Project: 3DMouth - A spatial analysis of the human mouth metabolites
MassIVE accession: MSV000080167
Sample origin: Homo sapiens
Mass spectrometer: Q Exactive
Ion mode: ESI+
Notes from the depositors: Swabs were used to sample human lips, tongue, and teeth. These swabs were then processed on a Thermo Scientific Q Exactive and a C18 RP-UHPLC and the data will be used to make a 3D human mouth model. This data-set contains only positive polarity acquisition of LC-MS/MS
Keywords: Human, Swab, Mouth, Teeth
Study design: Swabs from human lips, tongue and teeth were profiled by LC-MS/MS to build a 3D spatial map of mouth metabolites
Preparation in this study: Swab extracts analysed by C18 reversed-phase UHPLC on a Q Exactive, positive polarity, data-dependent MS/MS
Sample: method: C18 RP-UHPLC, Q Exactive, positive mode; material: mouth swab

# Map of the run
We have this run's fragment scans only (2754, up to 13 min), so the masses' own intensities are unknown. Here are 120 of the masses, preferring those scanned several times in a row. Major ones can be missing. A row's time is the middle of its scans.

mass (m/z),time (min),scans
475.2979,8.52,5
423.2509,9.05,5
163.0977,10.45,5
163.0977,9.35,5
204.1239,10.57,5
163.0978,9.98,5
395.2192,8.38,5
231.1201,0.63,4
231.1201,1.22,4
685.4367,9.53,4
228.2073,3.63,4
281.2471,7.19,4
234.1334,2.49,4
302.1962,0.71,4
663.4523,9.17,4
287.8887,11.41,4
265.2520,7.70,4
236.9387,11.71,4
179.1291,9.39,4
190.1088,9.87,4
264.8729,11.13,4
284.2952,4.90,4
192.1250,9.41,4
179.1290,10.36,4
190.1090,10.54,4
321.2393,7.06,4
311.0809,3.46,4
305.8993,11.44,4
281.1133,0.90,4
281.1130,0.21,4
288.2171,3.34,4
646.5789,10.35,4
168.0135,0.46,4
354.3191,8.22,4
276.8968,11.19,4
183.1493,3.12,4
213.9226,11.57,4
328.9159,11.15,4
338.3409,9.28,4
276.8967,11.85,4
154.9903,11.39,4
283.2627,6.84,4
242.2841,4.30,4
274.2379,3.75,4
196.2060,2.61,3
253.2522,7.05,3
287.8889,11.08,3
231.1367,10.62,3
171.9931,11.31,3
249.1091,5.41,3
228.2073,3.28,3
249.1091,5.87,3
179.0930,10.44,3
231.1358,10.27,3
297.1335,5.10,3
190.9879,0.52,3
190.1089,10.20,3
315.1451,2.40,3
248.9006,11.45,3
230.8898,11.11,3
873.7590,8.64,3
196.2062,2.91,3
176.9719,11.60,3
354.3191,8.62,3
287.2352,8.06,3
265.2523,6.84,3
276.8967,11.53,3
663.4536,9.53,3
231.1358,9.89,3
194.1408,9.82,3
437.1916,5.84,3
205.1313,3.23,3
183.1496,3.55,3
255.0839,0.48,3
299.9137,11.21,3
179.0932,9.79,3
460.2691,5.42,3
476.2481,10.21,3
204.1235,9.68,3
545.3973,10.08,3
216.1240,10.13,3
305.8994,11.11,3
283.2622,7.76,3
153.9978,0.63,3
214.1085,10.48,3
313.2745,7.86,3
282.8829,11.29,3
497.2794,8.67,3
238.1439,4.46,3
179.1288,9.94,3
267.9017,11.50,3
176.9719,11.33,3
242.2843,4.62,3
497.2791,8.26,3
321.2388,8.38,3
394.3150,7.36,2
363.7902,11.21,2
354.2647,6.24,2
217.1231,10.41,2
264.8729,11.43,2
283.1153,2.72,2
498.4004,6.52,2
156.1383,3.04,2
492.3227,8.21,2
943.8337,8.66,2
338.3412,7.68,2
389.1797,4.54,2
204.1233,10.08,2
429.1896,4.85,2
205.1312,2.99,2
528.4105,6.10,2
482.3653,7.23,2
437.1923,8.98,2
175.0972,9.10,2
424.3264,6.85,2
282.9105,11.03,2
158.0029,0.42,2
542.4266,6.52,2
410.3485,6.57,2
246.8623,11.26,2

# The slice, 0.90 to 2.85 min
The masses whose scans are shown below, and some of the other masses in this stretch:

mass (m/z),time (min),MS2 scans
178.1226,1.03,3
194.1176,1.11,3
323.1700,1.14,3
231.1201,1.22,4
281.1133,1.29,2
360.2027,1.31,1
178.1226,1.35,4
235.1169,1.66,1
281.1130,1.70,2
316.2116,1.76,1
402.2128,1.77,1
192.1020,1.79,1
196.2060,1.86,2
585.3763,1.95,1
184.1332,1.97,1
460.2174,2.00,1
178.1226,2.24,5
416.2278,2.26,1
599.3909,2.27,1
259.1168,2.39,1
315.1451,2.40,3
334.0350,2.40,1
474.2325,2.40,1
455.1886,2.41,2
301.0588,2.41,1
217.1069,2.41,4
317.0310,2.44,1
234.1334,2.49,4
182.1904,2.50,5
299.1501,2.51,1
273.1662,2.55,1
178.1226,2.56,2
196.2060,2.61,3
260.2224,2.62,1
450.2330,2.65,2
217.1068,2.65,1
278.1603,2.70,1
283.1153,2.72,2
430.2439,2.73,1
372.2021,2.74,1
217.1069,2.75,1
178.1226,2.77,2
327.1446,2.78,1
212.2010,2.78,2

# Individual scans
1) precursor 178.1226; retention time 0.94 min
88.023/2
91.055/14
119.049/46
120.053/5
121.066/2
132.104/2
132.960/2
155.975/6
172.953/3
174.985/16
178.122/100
Ion formula C11H16NO+; adduct and structure open. Confidence 1.00.
Peaks: 91.055 C7H7+ loss of C4H9NO; 119.049 C8H7O+ loss of C3H9N; 121.066 C8H9O+ loss of C3H7N; 178.122 C11H16NO+ precursor

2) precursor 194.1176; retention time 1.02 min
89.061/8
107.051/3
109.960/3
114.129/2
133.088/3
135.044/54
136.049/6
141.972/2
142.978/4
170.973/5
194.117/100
Ion formula C11H16NO2+; adduct and structure open. Confidence 0.99.
Peaks: 107.051 C7H7O+ loss of C4H9NO; 135.044 C8H7O2+ loss of C3H9N; 194.117 C11H16NO2+ precursor

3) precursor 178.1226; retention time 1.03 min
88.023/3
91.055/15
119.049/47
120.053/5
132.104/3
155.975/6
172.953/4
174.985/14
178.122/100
Ion formula C11H16NO+; adduct and structure open. Confidence 1.00.
Peaks: 91.055 C7H7+ loss of C4H9NO; 119.049 C8H7O+ loss of C3H9N; 178.122 C11H16NO+ precursor

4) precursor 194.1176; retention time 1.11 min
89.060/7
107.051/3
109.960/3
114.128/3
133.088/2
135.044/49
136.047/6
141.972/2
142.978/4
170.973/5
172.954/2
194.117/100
Ion formula C11H16NO2+; adduct and structure open. Confidence 0.99.
Peaks: 107.051 C7H7O+ loss of C4H9NO; 135.044 C8H7O2+ loss of C3H9N; 194.117 C11H16NO2+ precursor

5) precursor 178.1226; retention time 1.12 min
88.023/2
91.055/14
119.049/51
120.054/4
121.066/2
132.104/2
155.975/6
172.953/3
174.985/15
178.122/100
Ion formula C11H16NO+; adduct and structure open. Confidence 1.00.
Peaks: 91.055 C7H7+ loss of C4H9NO; 119.049 C8H7O+ loss of C3H9N; 178.122 C11H16NO+ precursor

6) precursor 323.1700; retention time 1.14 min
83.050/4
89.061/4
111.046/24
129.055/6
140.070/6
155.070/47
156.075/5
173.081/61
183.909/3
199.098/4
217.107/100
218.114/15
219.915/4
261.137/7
Ion formula C14H27O8+; adduct and structure open. Confidence 0.98. Likely class: Fatty Acyls.
Peaks: 83.050 C5H7O+; 89.061 C4H9O2+; 111.046 C6H7O2+; 129.055 C6H9O3+; 155.070 C8H11O3+; 173.081 C8H13O4+; 217.107 C10H17O5+; 261.137 C12H21O6+ loss of C2H6O2

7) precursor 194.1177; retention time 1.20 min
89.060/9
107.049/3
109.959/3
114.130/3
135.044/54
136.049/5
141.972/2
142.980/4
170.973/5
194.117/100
Ion formula C11H16NO2+; adduct and structure open. Confidence 0.99.
Peaks: 107.049 C7H7O+ loss of C4H9NO; 135.044 C8H7O2+ loss of C3H9N; 194.117 C11H16NO2+ precursor

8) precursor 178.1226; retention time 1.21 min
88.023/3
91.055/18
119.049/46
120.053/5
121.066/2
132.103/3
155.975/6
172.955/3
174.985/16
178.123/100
Ion formula C11H16NO+; adduct and structure open. Confidence 1.00.
Peaks: 91.055 C7H7+ loss of C4H9NO; 119.049 C8H7O+ loss of C3H9N; 121.066 C8H9O+ loss of C3H7N; 178.123 C11H16NO+ precursor

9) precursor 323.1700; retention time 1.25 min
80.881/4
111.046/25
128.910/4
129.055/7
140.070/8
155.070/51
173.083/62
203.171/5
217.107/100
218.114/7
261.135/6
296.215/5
Ion formula C14H27O8+; adduct and structure open. Confidence 0.98. Likely class: Fatty Acyls.
Peaks: 111.046 C6H7O2+; 129.055 C6H9O3+; 155.070 C8H11O3+; 173.083 C8H13O4+; 217.107 C10H17O5+; 261.135 C12H21O6+ loss of C2H6O2

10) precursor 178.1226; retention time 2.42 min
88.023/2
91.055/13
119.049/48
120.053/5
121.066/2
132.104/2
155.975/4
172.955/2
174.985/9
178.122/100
Ion formula C11H16NO+; adduct and structure open. Confidence 1.00.
Peaks: 91.055 C7H7+ loss of C4H9NO; 119.049 C8H7O+ loss of C3H9N; 121.066 C8H9O+ loss of C3H7N; 178.122 C11H16NO+ precursor

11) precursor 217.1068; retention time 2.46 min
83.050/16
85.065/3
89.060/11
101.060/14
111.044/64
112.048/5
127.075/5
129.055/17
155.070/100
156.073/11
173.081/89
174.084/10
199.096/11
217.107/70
Ion formula C10H17O5+; adduct and structure open. Confidence 0.99.
Peaks: 83.050 C5H7O+; 89.060 C4H9O2+; 101.060 C5H9O2+; 111.044 C6H7O2+; 127.075 C7H11O2+ loss of C3H6O3; 129.055 C6H9O3+ loss of C4H8O2; 155.070 C8H11O3+ loss of C2H6O2; 173.081 C8H13O4+ loss of C2H4O; 199.096 C10H15O4+ loss of H2O; 217.107 C10H17O5+ precursor

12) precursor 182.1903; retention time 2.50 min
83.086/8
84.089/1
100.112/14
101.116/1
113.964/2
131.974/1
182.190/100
Ion formula C12H24N+; adduct and structure open. Confidence 1.00. Likely class: Organonitrogen compounds.
Peaks: 83.086 C6H11+ loss of C6H13N; 100.112 C6H14N+ loss of C6H10; 182.190 C12H24N+ precursor

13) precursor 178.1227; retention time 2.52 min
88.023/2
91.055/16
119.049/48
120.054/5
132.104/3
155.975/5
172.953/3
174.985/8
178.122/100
Ion formula C11H16NO+; adduct and structure open. Confidence 1.00.
Peaks: 91.055 C7H7+ loss of C4H9NO; 119.049 C8H7O+ loss of C3H9N; 178.122 C11H16NO+ precursor

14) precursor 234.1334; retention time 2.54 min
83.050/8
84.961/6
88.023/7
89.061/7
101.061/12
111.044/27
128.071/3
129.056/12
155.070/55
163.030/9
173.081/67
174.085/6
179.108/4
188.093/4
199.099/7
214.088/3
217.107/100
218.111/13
Ion formula C10H20NO5+; adduct and structure open. Confidence 1.00.
Peaks: 83.050 C5H7O+; 89.061 C4H9O2+; 101.061 C5H9O2+; 111.044 C6H7O2+; 129.056 C6H9O3+; 155.070 C8H11O3+; 173.081 C8H13O4+ loss of C2H7NO; 199.099 C10H15O4+ loss of H2O + NH3; 217.107 C10H17O5+ loss of NH3

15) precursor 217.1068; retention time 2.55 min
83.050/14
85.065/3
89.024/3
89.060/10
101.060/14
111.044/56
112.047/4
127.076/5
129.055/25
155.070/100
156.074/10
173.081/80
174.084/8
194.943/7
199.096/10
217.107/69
Ion formula C10H17O5+; adduct and structure open. Confidence 0.99.
Peaks: 83.050 C5H7O+; 89.060 C4H9O2+; 101.060 C5H9O2+; 111.044 C6H7O2+; 127.076 C7H11O2+ loss of C3H6O3; 129.055 C6H9O3+ loss of C4H8O2; 155.070 C8H11O3+ loss of C2H6O2; 173.081 C8H13O4+ loss of C2H4O; 199.096 C10H15O4+ loss of H2O; 217.107 C10H17O5+ precursor

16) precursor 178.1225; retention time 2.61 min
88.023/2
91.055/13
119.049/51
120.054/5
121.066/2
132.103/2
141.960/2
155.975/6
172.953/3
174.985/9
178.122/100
Ion formula C11H16NO+; adduct and structure open. Confidence 1.00.
Peaks: 91.055 C7H7+ loss of C4H9NO; 119.049 C8H7O+ loss of C3H9N; 121.066 C8H9O+ loss of C3H7N; 178.122 C11H16NO+ precursor

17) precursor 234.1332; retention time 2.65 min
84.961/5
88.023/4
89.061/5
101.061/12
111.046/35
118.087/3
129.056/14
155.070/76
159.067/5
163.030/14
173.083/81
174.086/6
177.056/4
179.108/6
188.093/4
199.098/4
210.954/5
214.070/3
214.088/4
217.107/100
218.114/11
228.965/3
Ion formula C10H20NO5+; adduct and structure open. Confidence 1.00.
Peaks: 89.061 C4H9O2+; 101.061 C5H9O2+; 111.046 C6H7O2+; 129.056 C6H9O3+; 155.070 C8H11O3+; 159.067 C7H11O4+ loss of C3H9NO; 173.083 C8H13O4+ loss of C2H7NO; 188.093 C8H14NO4+ loss of C2H6O; 217.107 C10H17O5+ loss of NH3

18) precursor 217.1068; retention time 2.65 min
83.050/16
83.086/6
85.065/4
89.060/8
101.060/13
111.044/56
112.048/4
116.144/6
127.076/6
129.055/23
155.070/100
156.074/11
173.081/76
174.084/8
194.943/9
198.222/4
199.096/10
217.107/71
Ion formula C10H17O5+; adduct and structure open. Confidence 0.99.
Peaks: 83.050 C5H7O+; 83.086 C6H11+; 85.065 C5H9O+; 89.060 C4H9O2+; 101.060 C5H9O2+; 111.044 C6H7O2+; 127.076 C7H11O2+ loss of C3H6O3; 129.055 C6H9O3+ loss of C4H8O2; 155.070 C8H11O3+ loss of C2H6O2; 173.081 C8H13O4+ loss of C2H4O; 199.096 C10H15O4+ loss of H2O; 217.107 C10H17O5+ precursor

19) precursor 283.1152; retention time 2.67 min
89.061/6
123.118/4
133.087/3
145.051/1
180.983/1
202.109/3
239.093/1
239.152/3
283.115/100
Ion C12H20NaO6+, likely [M+Na]+ of C12H20O6; structure open. Another ion of the same compound would help confirm this. Confidence 0.92.
Peaks: 89.061 C4H9O2+; 123.118 C9H15+; 133.087 C6H13O3+; 145.051 C6H9O4+; 283.115 C12H20NaO6+ precursor

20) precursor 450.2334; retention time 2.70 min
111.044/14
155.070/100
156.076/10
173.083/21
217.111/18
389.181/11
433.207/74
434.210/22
Ion formula C20H36NO10+; adduct and structure open. Confidence 0.99. Likely class: Carboxylic acids and derivatives.
Peaks: 111.044 C6H7O2+; 155.070 C8H11O3+; 389.181 C18H29O9+ loss of C2H7NO; 433.207 C20H33O10+ loss of NH3

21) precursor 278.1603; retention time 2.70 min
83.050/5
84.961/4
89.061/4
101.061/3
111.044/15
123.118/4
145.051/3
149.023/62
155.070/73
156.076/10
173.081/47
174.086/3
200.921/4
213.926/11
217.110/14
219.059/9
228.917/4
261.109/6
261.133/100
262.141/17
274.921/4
Elutes with scan 19, and together they fit one molecule, C12H20O6, as [M+Na]+ there and [M+NH4]+ here. [M+NH4]+ of C12H20O6; a weak lead is 1,4,7,10-tetraoxacyclohexadecane-11,16-dione, O=C1CCCCC(=O)OCCOCCOCCO1 or something close to it. Confidence 0.51.
Peaks: 83.050 C5H7O+; 89.061 C4H9O2+; 111.044 C6H7O2+; 123.118 C9H15+; 149.023 C8H5O3+; 173.081 C8H13O4+; 261.133 C12H21O6+ loss of NH3
Chance of each structure for C12H20O6 [M+NH4]+: 1,4,7,10-tetraoxacyclohexadecane-11,16-dione, O=C1CCCCC(=O)OCCOCCOCCO1, p=0.38; 1,4,7,10,13,16-hexaoxacyclooctadeca-11,17-diene, C1=COCCOCCOCCOC=COCCO1, p=0.04; C1COCCOCC2(OCCOCCO1)C1OC12, p=0.04; other, p=0.54

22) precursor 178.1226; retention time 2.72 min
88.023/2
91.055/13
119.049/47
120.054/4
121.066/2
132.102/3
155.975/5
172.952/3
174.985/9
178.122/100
Ion formula C11H16NO+; adduct and structure open. Confidence 1.00.
Peaks: 91.055 C7H7+ loss of C4H9NO; 119.049 C8H7O+ loss of C3H9N; 178.122 C11H16NO+ precursor

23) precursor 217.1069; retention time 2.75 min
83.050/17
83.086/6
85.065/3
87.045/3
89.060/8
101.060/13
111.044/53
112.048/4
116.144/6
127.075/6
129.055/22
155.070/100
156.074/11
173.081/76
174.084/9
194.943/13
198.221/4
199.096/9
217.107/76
Ion formula C10H17O5+; adduct and structure open. Confidence 0.99.
Peaks: 83.050 C5H7O+; 83.086 C6H11+; 89.060 C4H9O2+; 101.060 C5H9O2+; 111.044 C6H7O2+; 127.075 C7H11O2+ loss of C3H6O3; 129.055 C6H9O3+ loss of C4H8O2; 155.070 C8H11O3+ loss of C2H6O2; 173.081 C8H13O4+ loss of C2H4O; 199.096 C10H15O4+ loss of H2O; 217.107 C10H17O5+ precursor

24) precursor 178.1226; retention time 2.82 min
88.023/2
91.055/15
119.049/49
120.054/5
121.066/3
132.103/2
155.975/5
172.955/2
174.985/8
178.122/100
Ion formula C11H16NO+; adduct and structure open. Confidence 1.00.
Peaks: 91.055 C7H7+ loss of C4H9NO; 119.049 C8H7O+ loss of C3H9N; 121.066 C8H9O+ loss of C3H7N; 178.122 C11H16NO+ precursor

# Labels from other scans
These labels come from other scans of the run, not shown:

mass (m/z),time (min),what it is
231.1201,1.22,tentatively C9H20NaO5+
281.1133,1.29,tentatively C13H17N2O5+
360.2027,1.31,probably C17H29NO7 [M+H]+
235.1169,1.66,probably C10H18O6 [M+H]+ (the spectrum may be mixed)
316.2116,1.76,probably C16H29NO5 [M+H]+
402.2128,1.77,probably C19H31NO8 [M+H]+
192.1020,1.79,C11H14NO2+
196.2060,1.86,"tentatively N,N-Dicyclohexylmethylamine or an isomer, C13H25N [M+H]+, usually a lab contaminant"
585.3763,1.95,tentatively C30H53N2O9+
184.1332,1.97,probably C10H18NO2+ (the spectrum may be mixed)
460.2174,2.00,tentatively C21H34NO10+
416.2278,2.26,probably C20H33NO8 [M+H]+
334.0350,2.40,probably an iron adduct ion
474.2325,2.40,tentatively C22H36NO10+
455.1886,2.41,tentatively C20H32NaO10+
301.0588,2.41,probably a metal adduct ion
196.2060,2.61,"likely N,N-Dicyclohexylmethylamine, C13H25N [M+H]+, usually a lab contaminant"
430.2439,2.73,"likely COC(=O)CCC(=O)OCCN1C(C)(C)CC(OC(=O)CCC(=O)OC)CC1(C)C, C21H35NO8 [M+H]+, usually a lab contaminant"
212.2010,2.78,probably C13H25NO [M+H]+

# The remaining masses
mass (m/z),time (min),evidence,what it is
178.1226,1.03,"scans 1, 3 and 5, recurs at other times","C11H16NO+ (perhaps background, or a peak's tail)"
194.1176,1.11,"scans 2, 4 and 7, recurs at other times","C11H16NO2+ (perhaps background, or a peak's tail)"
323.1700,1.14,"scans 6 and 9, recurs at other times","C14H27O8+ (perhaps background, or a peak's tail)"
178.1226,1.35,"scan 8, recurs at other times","C11H16NO+ (perhaps background, or a peak's tail)"
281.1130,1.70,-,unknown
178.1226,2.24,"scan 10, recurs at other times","C11H16NO+ (perhaps background, or a peak's tail)"
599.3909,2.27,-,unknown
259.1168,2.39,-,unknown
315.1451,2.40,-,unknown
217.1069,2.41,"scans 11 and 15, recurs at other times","C10H17O5+ (perhaps background, or a peak's tail)"
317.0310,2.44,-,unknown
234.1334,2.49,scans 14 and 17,C10H20NO5+
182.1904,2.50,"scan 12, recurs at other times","C12H24N+ (perhaps background, or a peak's tail)"
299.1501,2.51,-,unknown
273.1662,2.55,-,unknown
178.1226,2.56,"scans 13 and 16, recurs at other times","C11H16NO+ (perhaps background, or a peak's tail)"
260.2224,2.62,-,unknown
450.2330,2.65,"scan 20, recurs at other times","C20H36NO10+ (perhaps background, or a peak's tail)"
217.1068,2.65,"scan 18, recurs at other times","C10H17O5+ (perhaps background, or a peak's tail)"
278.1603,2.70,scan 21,"tentatively 1,4,7,10-tetraoxacyclohexadecane-11,16-dione or an isomer, C12H20O6 [M+NH4]+, usually a lab contaminant"
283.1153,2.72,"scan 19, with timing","probably [M+Na]+ of the molecule that gives 278.1603 (tentatively 1,4,7,10-tetraoxacyclohexadecane-11,16-dione or an isomer), usually a lab contaminant"
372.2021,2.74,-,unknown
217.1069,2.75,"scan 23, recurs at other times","C10H17O5+ (perhaps background, or a peak's tail)"
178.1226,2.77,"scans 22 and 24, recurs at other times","C11H16NO+ (perhaps background, or a peak's tail)"
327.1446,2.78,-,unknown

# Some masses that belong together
- At 2.70 min, 2 masses probably come from one molecule, tentatively 1,4,7,10-tetraoxacyclohexadecane-11,16-dione or an isomer (C12H20O6), usually a lab contaminant: 278.1603 [M+NH4]+ and 283.1153 [M+Na]+.